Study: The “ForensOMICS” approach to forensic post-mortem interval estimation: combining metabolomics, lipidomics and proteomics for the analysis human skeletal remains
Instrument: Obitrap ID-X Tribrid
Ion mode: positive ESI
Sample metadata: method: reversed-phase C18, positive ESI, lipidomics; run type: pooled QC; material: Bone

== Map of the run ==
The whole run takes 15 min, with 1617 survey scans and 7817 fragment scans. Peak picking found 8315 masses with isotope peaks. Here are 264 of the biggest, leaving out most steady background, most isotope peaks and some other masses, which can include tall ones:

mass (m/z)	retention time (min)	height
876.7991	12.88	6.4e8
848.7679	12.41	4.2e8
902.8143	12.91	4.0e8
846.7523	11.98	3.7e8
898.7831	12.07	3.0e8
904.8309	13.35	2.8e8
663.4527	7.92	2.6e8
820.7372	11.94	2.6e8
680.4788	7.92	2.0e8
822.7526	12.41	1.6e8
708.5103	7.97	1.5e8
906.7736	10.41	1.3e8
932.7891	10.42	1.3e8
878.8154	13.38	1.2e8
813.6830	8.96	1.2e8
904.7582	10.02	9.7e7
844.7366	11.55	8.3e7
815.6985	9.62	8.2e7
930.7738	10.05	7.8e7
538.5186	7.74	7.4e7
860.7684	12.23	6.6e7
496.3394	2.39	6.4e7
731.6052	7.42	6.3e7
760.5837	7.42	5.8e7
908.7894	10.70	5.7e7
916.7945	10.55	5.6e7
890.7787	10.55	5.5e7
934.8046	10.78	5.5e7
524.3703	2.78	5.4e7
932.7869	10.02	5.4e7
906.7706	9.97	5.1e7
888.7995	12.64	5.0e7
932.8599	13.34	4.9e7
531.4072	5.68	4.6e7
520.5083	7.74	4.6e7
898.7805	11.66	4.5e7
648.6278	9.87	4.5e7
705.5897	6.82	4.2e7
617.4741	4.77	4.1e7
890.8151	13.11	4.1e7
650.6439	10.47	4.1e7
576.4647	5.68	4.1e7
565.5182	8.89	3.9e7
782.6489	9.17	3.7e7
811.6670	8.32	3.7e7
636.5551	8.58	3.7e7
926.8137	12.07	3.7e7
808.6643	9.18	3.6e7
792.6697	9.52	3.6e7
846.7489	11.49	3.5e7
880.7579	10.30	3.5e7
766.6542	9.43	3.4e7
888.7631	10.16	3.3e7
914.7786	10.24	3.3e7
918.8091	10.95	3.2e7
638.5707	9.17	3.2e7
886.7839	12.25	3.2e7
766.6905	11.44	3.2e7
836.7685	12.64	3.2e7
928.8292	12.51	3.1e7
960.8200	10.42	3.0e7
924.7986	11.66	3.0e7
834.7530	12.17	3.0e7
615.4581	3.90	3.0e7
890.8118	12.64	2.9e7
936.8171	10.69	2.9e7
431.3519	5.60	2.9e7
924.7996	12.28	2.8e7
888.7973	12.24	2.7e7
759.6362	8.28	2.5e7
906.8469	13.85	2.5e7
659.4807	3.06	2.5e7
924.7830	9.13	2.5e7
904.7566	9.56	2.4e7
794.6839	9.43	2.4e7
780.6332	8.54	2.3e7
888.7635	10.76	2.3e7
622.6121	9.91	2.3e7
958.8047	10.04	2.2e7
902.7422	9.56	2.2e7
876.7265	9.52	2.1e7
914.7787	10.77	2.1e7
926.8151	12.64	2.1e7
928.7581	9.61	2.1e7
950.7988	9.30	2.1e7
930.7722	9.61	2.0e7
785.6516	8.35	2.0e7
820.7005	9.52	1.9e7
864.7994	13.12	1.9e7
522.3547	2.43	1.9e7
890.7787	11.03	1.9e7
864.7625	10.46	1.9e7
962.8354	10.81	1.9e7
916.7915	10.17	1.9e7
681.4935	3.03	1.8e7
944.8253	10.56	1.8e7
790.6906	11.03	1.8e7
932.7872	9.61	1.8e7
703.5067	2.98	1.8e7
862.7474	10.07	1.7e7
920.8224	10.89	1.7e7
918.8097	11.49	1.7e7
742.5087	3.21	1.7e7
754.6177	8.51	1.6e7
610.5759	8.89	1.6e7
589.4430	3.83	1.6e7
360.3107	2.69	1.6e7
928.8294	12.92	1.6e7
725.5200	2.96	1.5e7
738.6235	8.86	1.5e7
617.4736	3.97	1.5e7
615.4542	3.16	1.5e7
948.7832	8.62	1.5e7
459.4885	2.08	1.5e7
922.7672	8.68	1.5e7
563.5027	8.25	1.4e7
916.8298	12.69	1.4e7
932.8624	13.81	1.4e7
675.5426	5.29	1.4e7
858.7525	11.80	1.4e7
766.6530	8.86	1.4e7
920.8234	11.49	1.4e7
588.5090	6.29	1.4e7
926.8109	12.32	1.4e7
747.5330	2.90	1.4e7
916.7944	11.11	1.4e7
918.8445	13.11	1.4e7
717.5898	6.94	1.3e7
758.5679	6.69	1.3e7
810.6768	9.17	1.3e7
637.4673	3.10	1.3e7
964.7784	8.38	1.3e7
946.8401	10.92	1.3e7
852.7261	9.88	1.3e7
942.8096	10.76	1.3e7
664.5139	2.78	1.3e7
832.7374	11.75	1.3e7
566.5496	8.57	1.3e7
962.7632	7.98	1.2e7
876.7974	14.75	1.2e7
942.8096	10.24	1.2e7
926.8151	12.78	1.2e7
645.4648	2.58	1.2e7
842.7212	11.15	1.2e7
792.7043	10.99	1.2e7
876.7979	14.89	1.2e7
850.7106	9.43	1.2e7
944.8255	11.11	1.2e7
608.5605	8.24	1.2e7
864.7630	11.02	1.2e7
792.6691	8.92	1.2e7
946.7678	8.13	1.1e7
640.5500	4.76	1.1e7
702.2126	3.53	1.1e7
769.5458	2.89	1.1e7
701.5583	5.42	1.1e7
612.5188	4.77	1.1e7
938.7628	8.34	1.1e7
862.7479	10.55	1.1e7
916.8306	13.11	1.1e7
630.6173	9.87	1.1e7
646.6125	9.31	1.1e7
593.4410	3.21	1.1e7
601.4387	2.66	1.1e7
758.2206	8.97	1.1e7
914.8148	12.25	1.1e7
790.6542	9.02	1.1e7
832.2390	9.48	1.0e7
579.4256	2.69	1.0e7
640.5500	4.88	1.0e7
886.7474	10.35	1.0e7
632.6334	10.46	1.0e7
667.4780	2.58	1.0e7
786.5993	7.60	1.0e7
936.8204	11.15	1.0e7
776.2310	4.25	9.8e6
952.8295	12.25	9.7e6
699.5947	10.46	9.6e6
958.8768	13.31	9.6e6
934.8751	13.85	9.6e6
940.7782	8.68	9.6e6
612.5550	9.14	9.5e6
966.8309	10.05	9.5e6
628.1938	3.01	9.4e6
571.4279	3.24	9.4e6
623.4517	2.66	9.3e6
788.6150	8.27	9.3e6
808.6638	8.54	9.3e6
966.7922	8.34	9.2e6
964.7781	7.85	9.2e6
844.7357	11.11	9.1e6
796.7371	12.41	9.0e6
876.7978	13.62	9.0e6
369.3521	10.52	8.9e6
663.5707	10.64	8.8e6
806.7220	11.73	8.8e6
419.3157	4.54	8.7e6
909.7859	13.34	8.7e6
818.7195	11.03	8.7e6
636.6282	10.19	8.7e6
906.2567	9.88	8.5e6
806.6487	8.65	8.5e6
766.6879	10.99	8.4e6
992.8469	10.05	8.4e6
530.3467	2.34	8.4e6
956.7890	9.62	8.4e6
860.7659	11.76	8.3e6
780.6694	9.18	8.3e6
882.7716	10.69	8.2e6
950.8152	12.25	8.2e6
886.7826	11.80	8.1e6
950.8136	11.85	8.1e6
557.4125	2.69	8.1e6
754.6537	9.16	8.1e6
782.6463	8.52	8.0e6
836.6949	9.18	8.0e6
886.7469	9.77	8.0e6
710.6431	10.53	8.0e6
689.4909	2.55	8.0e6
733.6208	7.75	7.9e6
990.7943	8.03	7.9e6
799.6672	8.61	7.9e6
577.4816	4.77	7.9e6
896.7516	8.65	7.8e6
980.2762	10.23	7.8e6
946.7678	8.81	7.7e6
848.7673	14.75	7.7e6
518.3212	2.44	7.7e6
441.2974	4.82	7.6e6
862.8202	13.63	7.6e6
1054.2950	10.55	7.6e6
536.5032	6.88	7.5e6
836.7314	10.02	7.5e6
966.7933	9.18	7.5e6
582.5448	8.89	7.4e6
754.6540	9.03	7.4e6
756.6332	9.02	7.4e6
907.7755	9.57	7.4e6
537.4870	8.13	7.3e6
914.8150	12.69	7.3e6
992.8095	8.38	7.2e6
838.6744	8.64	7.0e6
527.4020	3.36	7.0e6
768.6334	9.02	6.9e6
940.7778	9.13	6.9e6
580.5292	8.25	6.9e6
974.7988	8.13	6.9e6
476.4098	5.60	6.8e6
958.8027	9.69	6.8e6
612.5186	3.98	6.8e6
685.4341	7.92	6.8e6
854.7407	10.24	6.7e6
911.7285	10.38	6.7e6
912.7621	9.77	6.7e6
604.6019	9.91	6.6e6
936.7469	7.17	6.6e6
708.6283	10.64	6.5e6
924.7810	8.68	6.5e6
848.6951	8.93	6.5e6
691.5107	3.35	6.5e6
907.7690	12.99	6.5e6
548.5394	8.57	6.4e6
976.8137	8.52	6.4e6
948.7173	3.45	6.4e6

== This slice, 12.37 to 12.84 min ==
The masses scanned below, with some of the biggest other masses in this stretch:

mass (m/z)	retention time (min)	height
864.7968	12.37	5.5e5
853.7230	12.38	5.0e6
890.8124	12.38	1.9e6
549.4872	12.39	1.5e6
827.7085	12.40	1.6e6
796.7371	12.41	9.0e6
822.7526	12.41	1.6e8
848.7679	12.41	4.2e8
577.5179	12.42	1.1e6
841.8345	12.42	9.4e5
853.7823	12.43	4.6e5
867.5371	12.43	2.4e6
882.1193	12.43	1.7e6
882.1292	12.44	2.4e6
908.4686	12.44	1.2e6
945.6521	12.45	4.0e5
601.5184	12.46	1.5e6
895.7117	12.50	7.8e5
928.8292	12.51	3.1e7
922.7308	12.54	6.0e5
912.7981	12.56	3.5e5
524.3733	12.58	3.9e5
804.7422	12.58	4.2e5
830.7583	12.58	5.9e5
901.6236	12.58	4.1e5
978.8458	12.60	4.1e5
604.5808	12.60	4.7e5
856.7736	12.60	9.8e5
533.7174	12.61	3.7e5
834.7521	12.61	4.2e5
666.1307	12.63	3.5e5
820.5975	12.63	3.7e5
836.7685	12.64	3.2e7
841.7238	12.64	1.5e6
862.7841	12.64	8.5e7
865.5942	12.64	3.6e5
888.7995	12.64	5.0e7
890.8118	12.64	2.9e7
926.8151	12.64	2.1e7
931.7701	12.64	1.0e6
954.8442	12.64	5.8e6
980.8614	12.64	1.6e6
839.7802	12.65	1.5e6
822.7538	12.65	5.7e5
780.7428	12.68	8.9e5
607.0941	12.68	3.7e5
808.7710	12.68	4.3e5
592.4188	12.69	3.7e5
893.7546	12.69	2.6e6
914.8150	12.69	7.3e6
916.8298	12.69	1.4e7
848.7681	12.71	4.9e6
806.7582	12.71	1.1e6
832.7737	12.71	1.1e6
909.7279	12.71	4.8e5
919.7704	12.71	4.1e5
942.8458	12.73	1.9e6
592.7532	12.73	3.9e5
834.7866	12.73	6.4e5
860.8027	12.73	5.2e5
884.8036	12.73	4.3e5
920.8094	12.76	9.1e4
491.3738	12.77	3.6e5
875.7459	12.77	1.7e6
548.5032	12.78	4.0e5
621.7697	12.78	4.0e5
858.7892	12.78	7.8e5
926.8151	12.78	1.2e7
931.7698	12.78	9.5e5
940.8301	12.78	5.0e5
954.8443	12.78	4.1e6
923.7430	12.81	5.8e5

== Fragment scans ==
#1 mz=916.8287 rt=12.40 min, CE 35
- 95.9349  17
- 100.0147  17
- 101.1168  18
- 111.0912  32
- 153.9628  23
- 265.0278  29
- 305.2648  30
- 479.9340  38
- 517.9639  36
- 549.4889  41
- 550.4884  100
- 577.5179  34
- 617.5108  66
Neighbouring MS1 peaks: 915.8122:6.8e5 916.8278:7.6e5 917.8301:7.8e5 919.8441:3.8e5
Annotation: Tentative composition C58H110NO6+. This scan alone may not settle the call.

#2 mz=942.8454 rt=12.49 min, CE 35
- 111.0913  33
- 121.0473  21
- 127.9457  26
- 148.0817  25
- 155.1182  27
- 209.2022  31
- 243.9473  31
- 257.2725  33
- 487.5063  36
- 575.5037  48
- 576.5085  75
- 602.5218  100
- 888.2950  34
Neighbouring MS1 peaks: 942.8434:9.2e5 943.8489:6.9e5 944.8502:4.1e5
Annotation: Tentative composition C60H112NO6+.

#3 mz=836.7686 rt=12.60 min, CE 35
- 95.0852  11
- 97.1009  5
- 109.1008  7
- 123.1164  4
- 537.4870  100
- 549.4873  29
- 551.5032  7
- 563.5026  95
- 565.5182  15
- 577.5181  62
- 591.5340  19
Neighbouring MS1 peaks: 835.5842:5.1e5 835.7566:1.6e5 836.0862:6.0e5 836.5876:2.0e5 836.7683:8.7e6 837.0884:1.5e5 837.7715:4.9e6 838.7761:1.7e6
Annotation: Level 3: TG 49:1 | C52H98O6 | [M+NH4]+.
Peak formulas, by exact mass: 591.5340 = C38H71O4+; 577.5181 = C37H69O4+; 565.5182 = C36H69O4+; 563.5026 = C36H67O4+; 551.5032 = C35H67O4+; 549.4873 = C35H65O4+; 537.4870 = C34H65O4+; 123.1164 = C9H15+; 109.1008 = C8H13+; 97.1009 = C7H13+; 95.0852 = C7H11+

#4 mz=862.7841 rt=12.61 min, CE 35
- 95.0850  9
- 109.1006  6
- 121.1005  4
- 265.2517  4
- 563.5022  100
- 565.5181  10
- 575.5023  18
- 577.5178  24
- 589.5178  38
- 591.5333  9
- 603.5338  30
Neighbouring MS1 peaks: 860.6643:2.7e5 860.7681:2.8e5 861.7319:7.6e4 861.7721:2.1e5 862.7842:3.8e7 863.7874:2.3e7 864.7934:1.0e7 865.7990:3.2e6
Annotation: triacylglycerol; TG 51:2; C54H100O6; [M+NH4]+.
Peak formulas, by exact mass: 603.5338 = C39H71O4+; 591.5333 = C38H71O4+; 589.5178 = C38H69O4+; 577.5178 = C37H69O4+; 575.5023 = C37H67O4+; 565.5181 = C36H69O4+; 563.5022 = C36H67O4+; 265.2517 = C18H33O+; 121.1005 = C9H13+; 109.1006 = C8H13+; 95.0850 = C7H11+

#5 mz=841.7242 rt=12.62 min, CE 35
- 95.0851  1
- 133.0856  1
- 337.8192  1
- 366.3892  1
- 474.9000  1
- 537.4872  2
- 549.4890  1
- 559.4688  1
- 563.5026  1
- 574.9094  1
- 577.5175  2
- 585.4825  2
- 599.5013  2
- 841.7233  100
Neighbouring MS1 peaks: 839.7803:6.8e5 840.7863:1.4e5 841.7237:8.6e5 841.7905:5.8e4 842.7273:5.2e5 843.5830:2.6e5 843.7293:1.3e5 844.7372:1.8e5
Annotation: Elutes with scan 3, and together they fit one molecule, C52H98O6, as [M+NH4]+ there and [M+Na]+ here. The ion is then C52H98NaO6+.
Peak formulas, by exact mass: 841.7233 = precursor; 599.5013 = C37H68NaO4+; 585.4825 = C36H66NaO4+; 577.5175 = C37H69O4+; 563.5026 = C36H67O4+; 537.4872 = C34H65O4+; 95.0851 = C7H11+

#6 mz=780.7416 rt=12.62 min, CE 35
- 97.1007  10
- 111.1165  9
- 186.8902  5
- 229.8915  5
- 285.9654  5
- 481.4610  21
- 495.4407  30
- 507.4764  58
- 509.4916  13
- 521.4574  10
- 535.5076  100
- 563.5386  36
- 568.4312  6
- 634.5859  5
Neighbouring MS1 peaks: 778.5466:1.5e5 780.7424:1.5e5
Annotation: Ion C49H98NO5+, likely [M+NH4]+ of C49H94O5; structure open. Likely class: Glycerolipids.
Peak formulas, by exact mass: 563.5386 = C37H71O3+; 535.5076 = C35H67O3+; 509.4916 = C33H65O3+; 507.4764 = C33H63O3+; 495.4407 = C31H59O4+; 481.4610 = C31H61O3+; 111.1165 = C8H15+; 97.1007 = C7H13+

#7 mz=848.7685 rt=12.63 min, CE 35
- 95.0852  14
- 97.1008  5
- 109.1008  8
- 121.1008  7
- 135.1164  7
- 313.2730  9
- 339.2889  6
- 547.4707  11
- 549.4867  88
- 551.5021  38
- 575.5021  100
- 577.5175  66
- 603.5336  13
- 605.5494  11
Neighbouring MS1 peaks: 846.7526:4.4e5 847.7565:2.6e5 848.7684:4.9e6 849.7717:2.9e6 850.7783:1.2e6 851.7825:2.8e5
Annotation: [M+NH4]+ of TG 50:2, C53H98O6 (rule-based lipid annotation).
Peak formulas, by exact mass: 605.5494 = C39H73O4+; 603.5336 = C39H71O4+; 577.5175 = C37H69O4+; 575.5021 = C37H67O4+; 551.5021 = C35H67O4+; 549.4867 = C35H65O4+; 547.4707 = C35H63O4+; 339.2889 = C21H39O3+; 313.2730 = C19H37O3+; 135.1164 = C10H15+; 121.1008 = C9H13+; 109.1008 = C8H13+; 97.1008 = C7H13+; 95.0852 = C7H11+

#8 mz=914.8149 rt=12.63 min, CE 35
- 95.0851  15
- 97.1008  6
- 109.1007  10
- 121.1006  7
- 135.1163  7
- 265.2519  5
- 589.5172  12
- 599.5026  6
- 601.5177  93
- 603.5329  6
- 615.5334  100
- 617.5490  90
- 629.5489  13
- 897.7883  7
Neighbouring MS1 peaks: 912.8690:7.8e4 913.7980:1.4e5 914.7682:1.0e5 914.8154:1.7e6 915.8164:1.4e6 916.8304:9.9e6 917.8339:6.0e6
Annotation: [M+NH4]+ of TG 55:4, C58H104O6 (rule-based lipid annotation).
Peak formulas, by exact mass: 897.7883 = C58H105O6+ (NH3 lost); 629.5489 = C41H73O4+; 617.5490 = C40H73O4+; 615.5334 = C40H71O4+; 603.5329 = C39H71O4+; 601.5177 = C39H69O4+; 599.5026 = C39H67O4+; 589.5172 = C38H69O4+; 265.2519 = C18H33O+; 135.1163 = C10H15+; 121.1006 = C9H13+; 109.1007 = C8H13+; 97.1008 = C7H13+; 95.0851 = C7H11+

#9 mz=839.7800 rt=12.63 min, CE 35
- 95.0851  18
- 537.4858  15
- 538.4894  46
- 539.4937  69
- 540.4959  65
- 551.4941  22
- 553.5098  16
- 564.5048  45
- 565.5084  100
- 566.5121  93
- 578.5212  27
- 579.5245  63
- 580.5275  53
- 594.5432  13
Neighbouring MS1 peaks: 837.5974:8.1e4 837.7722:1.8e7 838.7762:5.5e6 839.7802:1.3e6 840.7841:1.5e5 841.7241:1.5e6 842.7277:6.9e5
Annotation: The ion is C51H103N2O6+. Another ion of the same compound would help confirm this.

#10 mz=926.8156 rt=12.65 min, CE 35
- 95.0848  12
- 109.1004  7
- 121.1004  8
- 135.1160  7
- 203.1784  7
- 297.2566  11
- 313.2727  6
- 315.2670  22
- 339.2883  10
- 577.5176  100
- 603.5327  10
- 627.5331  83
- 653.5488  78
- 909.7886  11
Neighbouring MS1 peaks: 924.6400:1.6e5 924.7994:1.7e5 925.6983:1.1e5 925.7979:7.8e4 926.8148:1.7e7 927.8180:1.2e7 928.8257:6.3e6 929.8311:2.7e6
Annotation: triacylglycerol; TG 56:5; C59H104O6; [M+NH4]+. Only the total of carbons and double bonds is known.
Peak formulas, by exact mass: 909.7886 = C59H105O6+ (NH3 lost); 653.5488 = C43H73O4+; 627.5331 = C41H71O4+; 603.5327 = C39H71O4+; 577.5176 = C37H69O4+; 339.2883 = C21H39O3+; 315.2670 = C22H35O+; 313.2727 = C19H37O3+; 297.2566 = C22H33+; 203.1784 = C15H23+; 135.1160 = C10H15+; 121.1004 = C9H13+; 109.1004 = C8H13+; 95.0848 = C7H11+

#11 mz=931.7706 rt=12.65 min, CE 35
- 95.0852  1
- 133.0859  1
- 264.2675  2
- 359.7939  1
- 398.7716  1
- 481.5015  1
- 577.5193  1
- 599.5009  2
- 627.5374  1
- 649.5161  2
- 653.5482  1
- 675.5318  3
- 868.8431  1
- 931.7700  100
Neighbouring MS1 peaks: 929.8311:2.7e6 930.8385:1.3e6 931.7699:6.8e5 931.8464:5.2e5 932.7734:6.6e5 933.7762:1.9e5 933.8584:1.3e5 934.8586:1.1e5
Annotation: Elutes with scan 10, and together they fit one molecule, C59H104O6, as [M+NH4]+ there and [M+Na]+ here. The ion is then C59H104NaO6+.
Peak formulas, by exact mass: 931.7700 = precursor; 675.5318 = C43H72NaO4+; 577.5193 = C37H69O4+; 95.0852 = C7H11+

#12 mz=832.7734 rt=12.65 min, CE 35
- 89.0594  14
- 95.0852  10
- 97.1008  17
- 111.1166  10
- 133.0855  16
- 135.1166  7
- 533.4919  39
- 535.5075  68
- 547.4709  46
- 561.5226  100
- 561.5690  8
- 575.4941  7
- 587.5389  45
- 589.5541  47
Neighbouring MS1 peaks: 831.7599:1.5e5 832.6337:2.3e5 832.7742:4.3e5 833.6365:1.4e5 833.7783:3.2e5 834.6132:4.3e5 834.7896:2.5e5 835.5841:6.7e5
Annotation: Tentative composition C53H102NO5+.
Peak formulas, by exact mass: 589.5541 = C39H73O3+; 587.5389 = C39H71O3+; 561.5226 = C37H69O3+; 547.4709 = C35H63O4+; 535.5075 = C35H67O3+; 533.4919 = C35H65O3+; 135.1166 = C10H15+; 111.1166 = C8H15+; 97.1008 = C7H13+; 95.0852 = C7H11+

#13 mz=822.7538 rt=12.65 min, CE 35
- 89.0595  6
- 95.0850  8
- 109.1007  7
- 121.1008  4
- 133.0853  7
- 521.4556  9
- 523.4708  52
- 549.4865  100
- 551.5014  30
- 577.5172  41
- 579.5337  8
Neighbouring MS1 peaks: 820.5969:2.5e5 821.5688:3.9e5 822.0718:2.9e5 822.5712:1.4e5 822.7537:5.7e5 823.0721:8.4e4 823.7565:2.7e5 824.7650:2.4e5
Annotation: Lipid: TG 48:1 (C51H96O6, [M+NH4]+).
Peak formulas, by exact mass: 579.5337 = C37H71O4+; 577.5172 = C37H69O4+; 551.5014 = C35H67O4+; 549.4865 = C35H65O4+; 523.4708 = C33H63O4+; 521.4556 = C33H61O4+; 121.1008 = C9H13+; 109.1007 = C8H13+; 95.0850 = C7H11+

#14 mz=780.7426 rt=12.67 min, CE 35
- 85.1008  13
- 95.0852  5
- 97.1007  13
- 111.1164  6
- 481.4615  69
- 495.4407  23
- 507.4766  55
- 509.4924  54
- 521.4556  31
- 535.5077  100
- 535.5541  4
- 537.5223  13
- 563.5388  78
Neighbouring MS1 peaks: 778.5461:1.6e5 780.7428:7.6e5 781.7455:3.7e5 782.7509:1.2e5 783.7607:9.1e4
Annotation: Ion C49H98NO5+, likely [M+NH4]+ of C49H94O5; structure open. Likely class: Glycerolipids.
Peak formulas, by exact mass: 563.5388 = C37H71O3+; 537.5223 = C35H69O3+; 535.5077 = C35H67O3+; 509.4924 = C33H65O3+; 507.4766 = C33H63O3+; 495.4407 = C31H59O4+; 481.4615 = C31H61O3+; 111.1164 = C8H15+; 97.1007 = C7H13+; 95.0852 = C7H11+; 85.1008 = C6H13+

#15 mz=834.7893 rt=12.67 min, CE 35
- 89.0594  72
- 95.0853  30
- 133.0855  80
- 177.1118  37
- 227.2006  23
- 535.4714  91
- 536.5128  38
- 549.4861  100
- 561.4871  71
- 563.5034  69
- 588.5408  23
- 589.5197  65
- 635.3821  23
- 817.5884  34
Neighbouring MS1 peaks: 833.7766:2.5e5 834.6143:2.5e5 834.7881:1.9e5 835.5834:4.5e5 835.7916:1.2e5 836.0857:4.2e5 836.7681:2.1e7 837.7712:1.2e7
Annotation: Tentative composition C53H104NO5+. The spectrum may be mixed.
Peak formulas, by exact mass: 563.5034 = C36H67O4+; 549.4861 = C35H65O4+; 535.4714 = C34H63O4+; 227.2006 = C14H27O2+; 95.0853 = C7H11+

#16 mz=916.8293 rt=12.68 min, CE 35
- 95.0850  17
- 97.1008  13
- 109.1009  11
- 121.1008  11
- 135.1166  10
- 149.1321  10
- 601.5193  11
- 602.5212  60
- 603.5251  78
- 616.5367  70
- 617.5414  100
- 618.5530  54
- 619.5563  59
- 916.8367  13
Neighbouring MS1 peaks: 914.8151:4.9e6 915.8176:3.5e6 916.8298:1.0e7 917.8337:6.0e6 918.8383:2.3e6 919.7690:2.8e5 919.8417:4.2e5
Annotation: The ion is C58H110NO6+.

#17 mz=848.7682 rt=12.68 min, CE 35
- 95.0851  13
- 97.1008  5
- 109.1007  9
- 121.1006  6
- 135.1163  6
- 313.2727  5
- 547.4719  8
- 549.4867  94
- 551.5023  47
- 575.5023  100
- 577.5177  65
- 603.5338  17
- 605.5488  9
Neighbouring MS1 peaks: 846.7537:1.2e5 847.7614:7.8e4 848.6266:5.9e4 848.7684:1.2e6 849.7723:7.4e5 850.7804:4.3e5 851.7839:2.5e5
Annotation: triacylglycerol; TG 50:2; C53H98O6; [M+NH4]+.
Peak formulas, by exact mass: 605.5488 = C39H73O4+; 603.5338 = C39H71O4+; 577.5177 = C37H69O4+; 575.5023 = C37H67O4+; 551.5023 = C35H67O4+; 549.4867 = C35H65O4+; 547.4719 = C35H63O4+; 313.2727 = C19H37O3+; 135.1163 = C10H15+; 121.1006 = C9H13+; 109.1007 = C8H13+; 97.1008 = C7H13+; 95.0851 = C7H11+

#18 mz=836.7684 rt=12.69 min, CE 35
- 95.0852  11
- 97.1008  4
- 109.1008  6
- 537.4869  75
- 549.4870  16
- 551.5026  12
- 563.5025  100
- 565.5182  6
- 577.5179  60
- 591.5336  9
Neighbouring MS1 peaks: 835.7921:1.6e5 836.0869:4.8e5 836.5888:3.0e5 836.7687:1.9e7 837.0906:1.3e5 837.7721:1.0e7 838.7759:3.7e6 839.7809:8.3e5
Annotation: triacylglycerol; TG 49:1; C52H98O6; [M+NH4]+.
Peak formulas, by exact mass: 591.5336 = C38H71O4+; 577.5179 = C37H69O4+; 565.5182 = C36H69O4+; 563.5025 = C36H67O4+; 551.5026 = C35H67O4+; 549.4870 = C35H65O4+; 537.4869 = C34H65O4+; 109.1008 = C8H13+; 97.1008 = C7H13+; 95.0852 = C7H11+

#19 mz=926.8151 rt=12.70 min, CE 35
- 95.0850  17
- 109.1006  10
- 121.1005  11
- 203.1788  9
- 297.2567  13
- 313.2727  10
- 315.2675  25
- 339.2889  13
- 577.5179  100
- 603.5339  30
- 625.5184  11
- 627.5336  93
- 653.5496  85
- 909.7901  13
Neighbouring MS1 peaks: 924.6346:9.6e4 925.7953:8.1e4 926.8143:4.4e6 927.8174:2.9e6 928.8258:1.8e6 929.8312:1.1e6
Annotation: triacylglycerol; TG 56:5; C59H104O6; [M+NH4]+.
Peak formulas, by exact mass: 909.7901 = C59H105O6+ (NH3 lost); 653.5496 = C43H73O4+; 627.5336 = C41H71O4+; 625.5184 = C41H69O4+; 603.5339 = C39H71O4+; 577.5179 = C37H69O4+; 339.2889 = C21H39O3+; 315.2675 = C22H35O+; 313.2727 = C19H37O3+; 297.2567 = C22H33+; 203.1788 = C15H23+; 121.1005 = C9H13+; 109.1006 = C8H13+; 95.0850 = C7H11+

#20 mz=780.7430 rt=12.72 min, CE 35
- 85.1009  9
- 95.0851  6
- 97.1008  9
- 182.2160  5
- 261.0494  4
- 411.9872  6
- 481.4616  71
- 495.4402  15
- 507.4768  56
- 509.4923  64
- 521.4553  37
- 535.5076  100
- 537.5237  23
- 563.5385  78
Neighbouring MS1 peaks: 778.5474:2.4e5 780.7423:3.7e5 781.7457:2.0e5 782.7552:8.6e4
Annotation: Ion C49H98NO5+, likely [M+NH4]+ of C49H94O5; structure open. Likely class: Glycerolipids.
Peak formulas, by exact mass: 563.5385 = C37H71O3+; 537.5237 = C35H69O3+; 535.5076 = C35H67O3+; 509.4923 = C33H65O3+; 507.4768 = C33H63O3+; 495.4402 = C31H59O4+; 481.4616 = C31H61O3+; 97.1008 = C7H13+; 95.0851 = C7H11+; 85.1009 = C6H13+

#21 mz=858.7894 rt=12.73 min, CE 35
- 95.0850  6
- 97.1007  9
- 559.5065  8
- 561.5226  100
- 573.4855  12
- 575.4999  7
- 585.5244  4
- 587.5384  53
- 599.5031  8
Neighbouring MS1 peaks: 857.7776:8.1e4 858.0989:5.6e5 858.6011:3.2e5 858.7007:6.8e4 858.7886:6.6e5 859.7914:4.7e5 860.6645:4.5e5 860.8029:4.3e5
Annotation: Tentative composition C55H104NO5+.
Peak formulas, by exact mass: 587.5384 = C39H71O3+; 585.5244 = C39H69O3+; 575.4999 = C37H67O4+; 573.4855 = C37H65O4+; 561.5226 = C37H69O3+; 559.5065 = C37H67O3+; 97.1007 = C7H13+; 95.0850 = C7H11+

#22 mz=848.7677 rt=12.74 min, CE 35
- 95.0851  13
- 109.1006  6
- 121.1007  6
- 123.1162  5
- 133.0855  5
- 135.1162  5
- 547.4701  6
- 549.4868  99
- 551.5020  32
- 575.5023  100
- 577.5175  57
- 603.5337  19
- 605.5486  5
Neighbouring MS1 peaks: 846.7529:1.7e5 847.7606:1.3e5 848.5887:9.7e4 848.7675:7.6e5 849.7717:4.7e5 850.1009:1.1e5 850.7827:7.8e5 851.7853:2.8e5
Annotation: Lipid: TG 50:2 (C53H98O6, [M+NH4]+).
Peak formulas, by exact mass: 605.5486 = C39H73O4+; 603.5337 = C39H71O4+; 577.5175 = C37H69O4+; 575.5023 = C37H67O4+; 551.5020 = C35H67O4+; 549.4868 = C35H65O4+; 547.4701 = C35H63O4+; 135.1162 = C10H15+; 123.1162 = C9H15+; 121.1007 = C9H13+; 109.1006 = C8H13+; 95.0851 = C7H11+

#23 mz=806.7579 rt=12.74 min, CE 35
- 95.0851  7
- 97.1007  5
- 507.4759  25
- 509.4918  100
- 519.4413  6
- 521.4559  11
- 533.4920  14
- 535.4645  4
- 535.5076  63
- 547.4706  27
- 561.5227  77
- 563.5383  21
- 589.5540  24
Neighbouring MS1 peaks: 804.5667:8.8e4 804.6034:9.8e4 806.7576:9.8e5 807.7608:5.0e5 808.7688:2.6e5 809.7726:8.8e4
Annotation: Ion C51H100NO5+, likely [M+NH4]+ of C51H96O5; structure open. Likely class: Glycerolipids.
Peak formulas, by exact mass: 589.5540 = C39H73O3+; 563.5383 = C37H71O3+; 561.5227 = C37H69O3+; 535.5076 = C35H67O3+; 533.4920 = C35H65O3+; 521.4559 = C33H61O4+; 509.4918 = C33H65O3+; 507.4759 = C33H63O3+; 97.1007 = C7H13+; 95.0851 = C7H11+

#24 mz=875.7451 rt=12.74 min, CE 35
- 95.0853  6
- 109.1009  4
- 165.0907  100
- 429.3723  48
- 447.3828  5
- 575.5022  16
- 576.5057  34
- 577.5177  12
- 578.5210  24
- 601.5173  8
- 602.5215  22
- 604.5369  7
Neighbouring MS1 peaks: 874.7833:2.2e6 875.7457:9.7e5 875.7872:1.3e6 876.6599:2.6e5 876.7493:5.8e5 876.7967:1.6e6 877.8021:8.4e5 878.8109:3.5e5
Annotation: The ion is C56H100NaO5+. Another ion of the same compound would help confirm this.
Peak formulas, by exact mass: 601.5173 = C39H69O4+; 577.5177 = C37H69O4+; 575.5022 = C37H67O4+; 447.3828 = C29H51O3+; 429.3723 = C29H49O2+; 165.0907 = C10H13O2+; 109.1009 = C8H13+; 95.0853 = C7H11+

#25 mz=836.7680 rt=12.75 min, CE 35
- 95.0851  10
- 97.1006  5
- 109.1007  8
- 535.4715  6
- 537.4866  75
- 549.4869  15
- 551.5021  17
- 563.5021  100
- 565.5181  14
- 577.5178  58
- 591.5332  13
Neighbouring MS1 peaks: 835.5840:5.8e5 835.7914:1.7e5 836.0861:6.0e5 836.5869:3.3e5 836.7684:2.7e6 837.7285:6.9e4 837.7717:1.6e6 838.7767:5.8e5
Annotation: [M+NH4]+ of TG 49:1, C52H98O6 (rule-based lipid annotation).
Peak formulas, by exact mass: 591.5332 = C38H71O4+; 577.5178 = C37H69O4+; 565.5181 = C36H69O4+; 563.5021 = C36H67O4+; 551.5021 = C35H67O4+; 549.4869 = C35H65O4+; 537.4866 = C34H65O4+; 535.4715 = C34H63O4+; 109.1007 = C8H13+; 97.1006 = C7H13+; 95.0851 = C7H11+

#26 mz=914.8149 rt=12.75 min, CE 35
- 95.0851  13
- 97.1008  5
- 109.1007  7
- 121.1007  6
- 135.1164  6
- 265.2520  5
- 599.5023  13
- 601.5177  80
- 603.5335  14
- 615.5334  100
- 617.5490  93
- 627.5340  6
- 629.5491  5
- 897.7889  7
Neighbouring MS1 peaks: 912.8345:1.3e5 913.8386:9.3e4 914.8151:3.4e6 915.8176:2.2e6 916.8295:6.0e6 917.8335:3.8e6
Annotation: [M+NH4]+ of TG 55:4, C58H104O6 (rule-based lipid annotation).
Peak formulas, by exact mass: 897.7889 = C58H105O6+ (NH3 lost); 629.5491 = C41H73O4+; 627.5340 = C41H71O4+; 617.5490 = C40H73O4+; 615.5334 = C40H71O4+; 603.5335 = C39H71O4+; 601.5177 = C39H69O4+; 599.5023 = C39H67O4+; 265.2520 = C18H33O+; 135.1164 = C10H15+; 121.1007 = C9H13+; 109.1007 = C8H13+; 97.1008 = C7H13+; 95.0851 = C7H11+

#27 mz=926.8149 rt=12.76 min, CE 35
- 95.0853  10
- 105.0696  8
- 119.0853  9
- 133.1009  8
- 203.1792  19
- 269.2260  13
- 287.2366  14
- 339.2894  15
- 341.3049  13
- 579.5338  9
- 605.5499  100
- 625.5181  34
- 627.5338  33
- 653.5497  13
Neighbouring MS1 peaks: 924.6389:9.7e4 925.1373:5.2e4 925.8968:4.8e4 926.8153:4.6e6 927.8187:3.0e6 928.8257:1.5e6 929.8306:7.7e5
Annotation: triacylglycerol; TG 56:5; C59H104O6; [M+NH4]+.
Peak formulas, by exact mass: 653.5497 = C43H73O4+; 627.5338 = C41H71O4+; 625.5181 = C41H69O4+; 605.5499 = C39H73O4+; 579.5338 = C37H71O4+; 341.3049 = C21H41O3+; 339.2894 = C21H39O3+; 287.2366 = C20H31O+; 269.2260 = C20H29+; 203.1792 = C15H23+; 133.1009 = C10H13+; 119.0853 = C9H11+; 105.0696 = C8H9+; 95.0853 = C7H11+

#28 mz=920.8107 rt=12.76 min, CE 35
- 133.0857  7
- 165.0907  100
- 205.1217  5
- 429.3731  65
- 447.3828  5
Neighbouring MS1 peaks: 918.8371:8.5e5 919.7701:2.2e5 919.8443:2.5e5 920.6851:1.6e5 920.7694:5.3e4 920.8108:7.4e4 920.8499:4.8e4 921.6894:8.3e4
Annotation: Fragments with one fitting formula: 165.0907 C10H13O2+, 133.0857 C6H13O3+. The spectrum may be mixed.

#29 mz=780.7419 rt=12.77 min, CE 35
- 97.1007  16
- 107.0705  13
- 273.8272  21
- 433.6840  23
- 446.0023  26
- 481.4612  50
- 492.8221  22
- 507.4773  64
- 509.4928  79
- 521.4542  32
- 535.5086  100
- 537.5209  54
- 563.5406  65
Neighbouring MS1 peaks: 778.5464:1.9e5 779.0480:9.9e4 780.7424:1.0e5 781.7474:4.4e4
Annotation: Ion C49H98NO5+, likely [M+NH4]+ of C49H94O5; structure open. Likely class: Glycerolipids.
Peak formulas, by exact mass: 537.5209 = C35H69O3+; 535.5086 = C35H67O3+; 509.4928 = C33H65O3+; 507.4773 = C33H63O3+; 481.4612 = C31H61O3+; 107.0705 = C4H11O3+; 97.1007 = C7H13+

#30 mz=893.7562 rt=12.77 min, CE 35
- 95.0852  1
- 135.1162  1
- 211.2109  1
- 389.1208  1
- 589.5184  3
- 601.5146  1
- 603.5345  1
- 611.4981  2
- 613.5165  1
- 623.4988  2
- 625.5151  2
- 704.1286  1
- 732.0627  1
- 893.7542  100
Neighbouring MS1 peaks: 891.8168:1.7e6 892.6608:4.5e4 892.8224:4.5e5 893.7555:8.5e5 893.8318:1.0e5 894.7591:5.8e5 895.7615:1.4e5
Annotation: Ion C56H102NaO6+, likely [M+Na]+ of C56H102O6; structure open. Likely class: Glycerolipids.
Peak formulas, by exact mass: 893.7542 = precursor; 623.4988 = C39H68NaO4+; 611.4981 = C38H68NaO4+; 603.5345 = C39H71O4+; 589.5184 = C38H69O4+; 135.1162 = C10H15+; 95.0852 = C7H11+

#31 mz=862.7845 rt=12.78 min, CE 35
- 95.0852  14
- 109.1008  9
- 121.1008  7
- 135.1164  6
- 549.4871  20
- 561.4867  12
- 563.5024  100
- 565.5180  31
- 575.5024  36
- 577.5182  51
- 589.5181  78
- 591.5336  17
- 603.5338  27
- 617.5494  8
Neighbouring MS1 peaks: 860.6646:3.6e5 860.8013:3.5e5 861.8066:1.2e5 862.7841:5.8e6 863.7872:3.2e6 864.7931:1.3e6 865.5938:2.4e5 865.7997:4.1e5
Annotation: [M+NH4]+ of TG 51:2, C54H100O6 (rule-based lipid annotation). Sum composition; the individual chains are not resolved.
Peak formulas, by exact mass: 617.5494 = C40H73O4+; 603.5338 = C39H71O4+; 591.5336 = C38H71O4+; 589.5181 = C38H69O4+; 577.5182 = C37H69O4+; 575.5024 = C37H67O4+; 565.5180 = C36H69O4+; 563.5024 = C36H67O4+; 561.4867 = C36H65O4+; 549.4871 = C35H65O4+; 135.1164 = C10H15+; 121.1008 = C9H13+; 109.1008 = C8H13+; 95.0852 = C7H11+

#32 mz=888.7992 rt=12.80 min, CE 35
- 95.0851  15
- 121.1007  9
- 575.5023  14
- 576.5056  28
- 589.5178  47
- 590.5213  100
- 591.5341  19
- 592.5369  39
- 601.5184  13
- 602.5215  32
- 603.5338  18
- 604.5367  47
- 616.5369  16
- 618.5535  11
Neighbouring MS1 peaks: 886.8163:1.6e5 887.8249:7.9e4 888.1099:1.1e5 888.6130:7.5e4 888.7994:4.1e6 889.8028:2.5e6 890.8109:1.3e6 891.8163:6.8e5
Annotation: Lipid: TG 53:3 (C56H102O6, [M+NH4]+).
Peak formulas, by exact mass: 603.5338 = C39H71O4+; 601.5184 = C39H69O4+; 591.5341 = C38H71O4+; 589.5178 = C38H69O4+; 575.5023 = C37H67O4+; 121.1007 = C9H13+; 95.0851 = C7H11+

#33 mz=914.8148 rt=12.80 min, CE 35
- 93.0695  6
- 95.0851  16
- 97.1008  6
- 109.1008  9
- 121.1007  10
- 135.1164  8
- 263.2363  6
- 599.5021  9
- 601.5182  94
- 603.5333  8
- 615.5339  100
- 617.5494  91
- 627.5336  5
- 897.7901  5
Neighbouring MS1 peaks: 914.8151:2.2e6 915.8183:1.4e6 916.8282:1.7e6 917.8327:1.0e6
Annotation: Level 3: TG 55:4 | C58H104O6 | [M+NH4]+. Sum composition; the individual chains are not resolved.
Peak formulas, by exact mass: 897.7901 = C58H105O6+ (NH3 lost); 627.5336 = C41H71O4+; 617.5494 = C40H73O4+; 615.5339 = C40H71O4+; 603.5333 = C39H71O4+; 601.5182 = C39H69O4+; 599.5021 = C39H67O4+; 263.2363 = C18H31O+; 135.1164 = C10H15+; 121.1007 = C9H13+; 109.1008 = C8H13+; 97.1008 = C7H13+; 95.0851 = C7H11+; 93.0695 = C7H9+

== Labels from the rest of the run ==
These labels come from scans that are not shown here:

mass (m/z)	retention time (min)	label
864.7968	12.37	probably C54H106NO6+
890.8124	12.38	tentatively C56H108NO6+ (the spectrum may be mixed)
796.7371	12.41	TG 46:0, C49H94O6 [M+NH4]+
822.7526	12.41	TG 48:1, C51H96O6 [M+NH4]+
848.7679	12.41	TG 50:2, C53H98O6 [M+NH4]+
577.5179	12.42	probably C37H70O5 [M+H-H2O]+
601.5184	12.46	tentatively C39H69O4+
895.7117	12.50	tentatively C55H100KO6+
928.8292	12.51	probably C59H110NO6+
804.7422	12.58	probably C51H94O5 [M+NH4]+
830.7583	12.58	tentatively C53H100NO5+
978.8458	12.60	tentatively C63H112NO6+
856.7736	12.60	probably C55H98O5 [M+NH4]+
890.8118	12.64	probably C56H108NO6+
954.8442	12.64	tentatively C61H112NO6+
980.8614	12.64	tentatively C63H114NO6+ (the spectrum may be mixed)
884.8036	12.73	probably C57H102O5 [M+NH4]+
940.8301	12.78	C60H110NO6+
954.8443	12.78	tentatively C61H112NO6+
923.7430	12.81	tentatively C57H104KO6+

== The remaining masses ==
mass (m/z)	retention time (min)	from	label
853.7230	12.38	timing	probably [M+Na]+ of the molecule that gives 848.7679 (TG 50:2)
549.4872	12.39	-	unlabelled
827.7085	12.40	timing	probably [M+Na]+ of the molecule that gives 822.7526 (TG 48:1)
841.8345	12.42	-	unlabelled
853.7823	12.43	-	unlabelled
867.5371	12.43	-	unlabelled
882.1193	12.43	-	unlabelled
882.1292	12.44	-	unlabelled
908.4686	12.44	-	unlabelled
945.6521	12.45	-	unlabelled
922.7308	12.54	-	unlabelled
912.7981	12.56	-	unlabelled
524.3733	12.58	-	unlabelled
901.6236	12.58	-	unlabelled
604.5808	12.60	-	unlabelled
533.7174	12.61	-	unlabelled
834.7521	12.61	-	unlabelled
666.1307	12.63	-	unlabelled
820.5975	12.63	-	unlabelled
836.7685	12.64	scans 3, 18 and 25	TG 49:1, C52H98O6 [M+NH4]+
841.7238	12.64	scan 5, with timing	probably [M+Na]+ of the molecule that gives 836.7685 (TG 49:1)
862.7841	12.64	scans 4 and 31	TG 51:2, C54H100O6 [M+NH4]+
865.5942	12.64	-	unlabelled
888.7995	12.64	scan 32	TG 53:3, C56H102O6 [M+NH4]+
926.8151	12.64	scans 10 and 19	TG 56:5, C59H104O6 [M+NH4]+
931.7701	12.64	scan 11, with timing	probably [M+Na]+ of the molecule that gives 926.8151 (TG 56:5)
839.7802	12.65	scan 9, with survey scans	probably an isotope peak of 836.7685, and not the ion that its scan alone suggests
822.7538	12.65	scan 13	TG 48:1, C51H96O6 [M+NH4]+
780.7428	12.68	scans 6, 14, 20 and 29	probably C49H94O5 [M+NH4]+
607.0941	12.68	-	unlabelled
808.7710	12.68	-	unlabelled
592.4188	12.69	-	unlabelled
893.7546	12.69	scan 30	probably C56H102O6 [M+Na]+
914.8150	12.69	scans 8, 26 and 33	TG 55:4, C58H104O6 [M+NH4]+
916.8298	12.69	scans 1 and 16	tentatively C58H110NO6+
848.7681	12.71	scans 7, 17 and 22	TG 50:2, C53H98O6 [M+NH4]+
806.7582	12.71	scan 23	probably C51H96O5 [M+NH4]+
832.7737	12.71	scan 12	tentatively C53H102NO5+
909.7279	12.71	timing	probably [M+K]+ of the molecule that gives 893.7546 (C56H102O6)
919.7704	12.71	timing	probably [M+Na]+ of the molecule that gives 914.8150 (TG 55:4)
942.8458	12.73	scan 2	tentatively C60H112NO6+
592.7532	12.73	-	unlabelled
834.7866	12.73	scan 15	tentatively C53H104NO5+ (the spectrum may be mixed)
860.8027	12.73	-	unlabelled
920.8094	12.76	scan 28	unlabelled
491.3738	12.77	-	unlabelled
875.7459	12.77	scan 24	probably C56H100NaO5+
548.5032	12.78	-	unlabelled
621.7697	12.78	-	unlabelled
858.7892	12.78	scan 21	tentatively C55H104NO5+
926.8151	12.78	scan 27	TG 56:5, C59H104O6 [M+NH4]+
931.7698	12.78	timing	probably [M+Na]+ of the molecule that gives 926.8151 (TG 56:5)

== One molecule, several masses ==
- At 12.41 min, 2 masses probably come from one molecule, TG 50:2 (C53H98O6): 848.7679 [M+NH4]+ and 853.7230 [M+Na]+.
- At 12.41 min, 2 masses probably come from one molecule, TG 48:1 (C51H96O6): 822.7526 [M+NH4]+ and 827.7085 [M+Na]+.
- At 12.64 min, 2 masses probably come from one molecule, TG 49:1 (C52H98O6): 836.7685 [M+NH4]+ and 841.7238 [M+Na]+.
- At 12.64 min, 2 masses probably come from one molecule, TG 56:5 (C59H104O6): 926.8151 [M+NH4]+ and 931.7701 [M+Na]+.
- At 12.69 min, 2 masses probably come from one molecule, TG 55:4 (C58H104O6): 914.8150 [M+NH4]+ and 919.7704 [M+Na]+.
- At 12.69 min, 2 masses probably come from one molecule, C56H102O6: 893.7546 [M+Na]+ and 909.7279 [M+K]+.
- At 12.78 min, 2 masses probably come from one molecule, TG 56:5 (C59H104O6): 926.8151 [M+NH4]+ and 931.7698 [M+Na]+.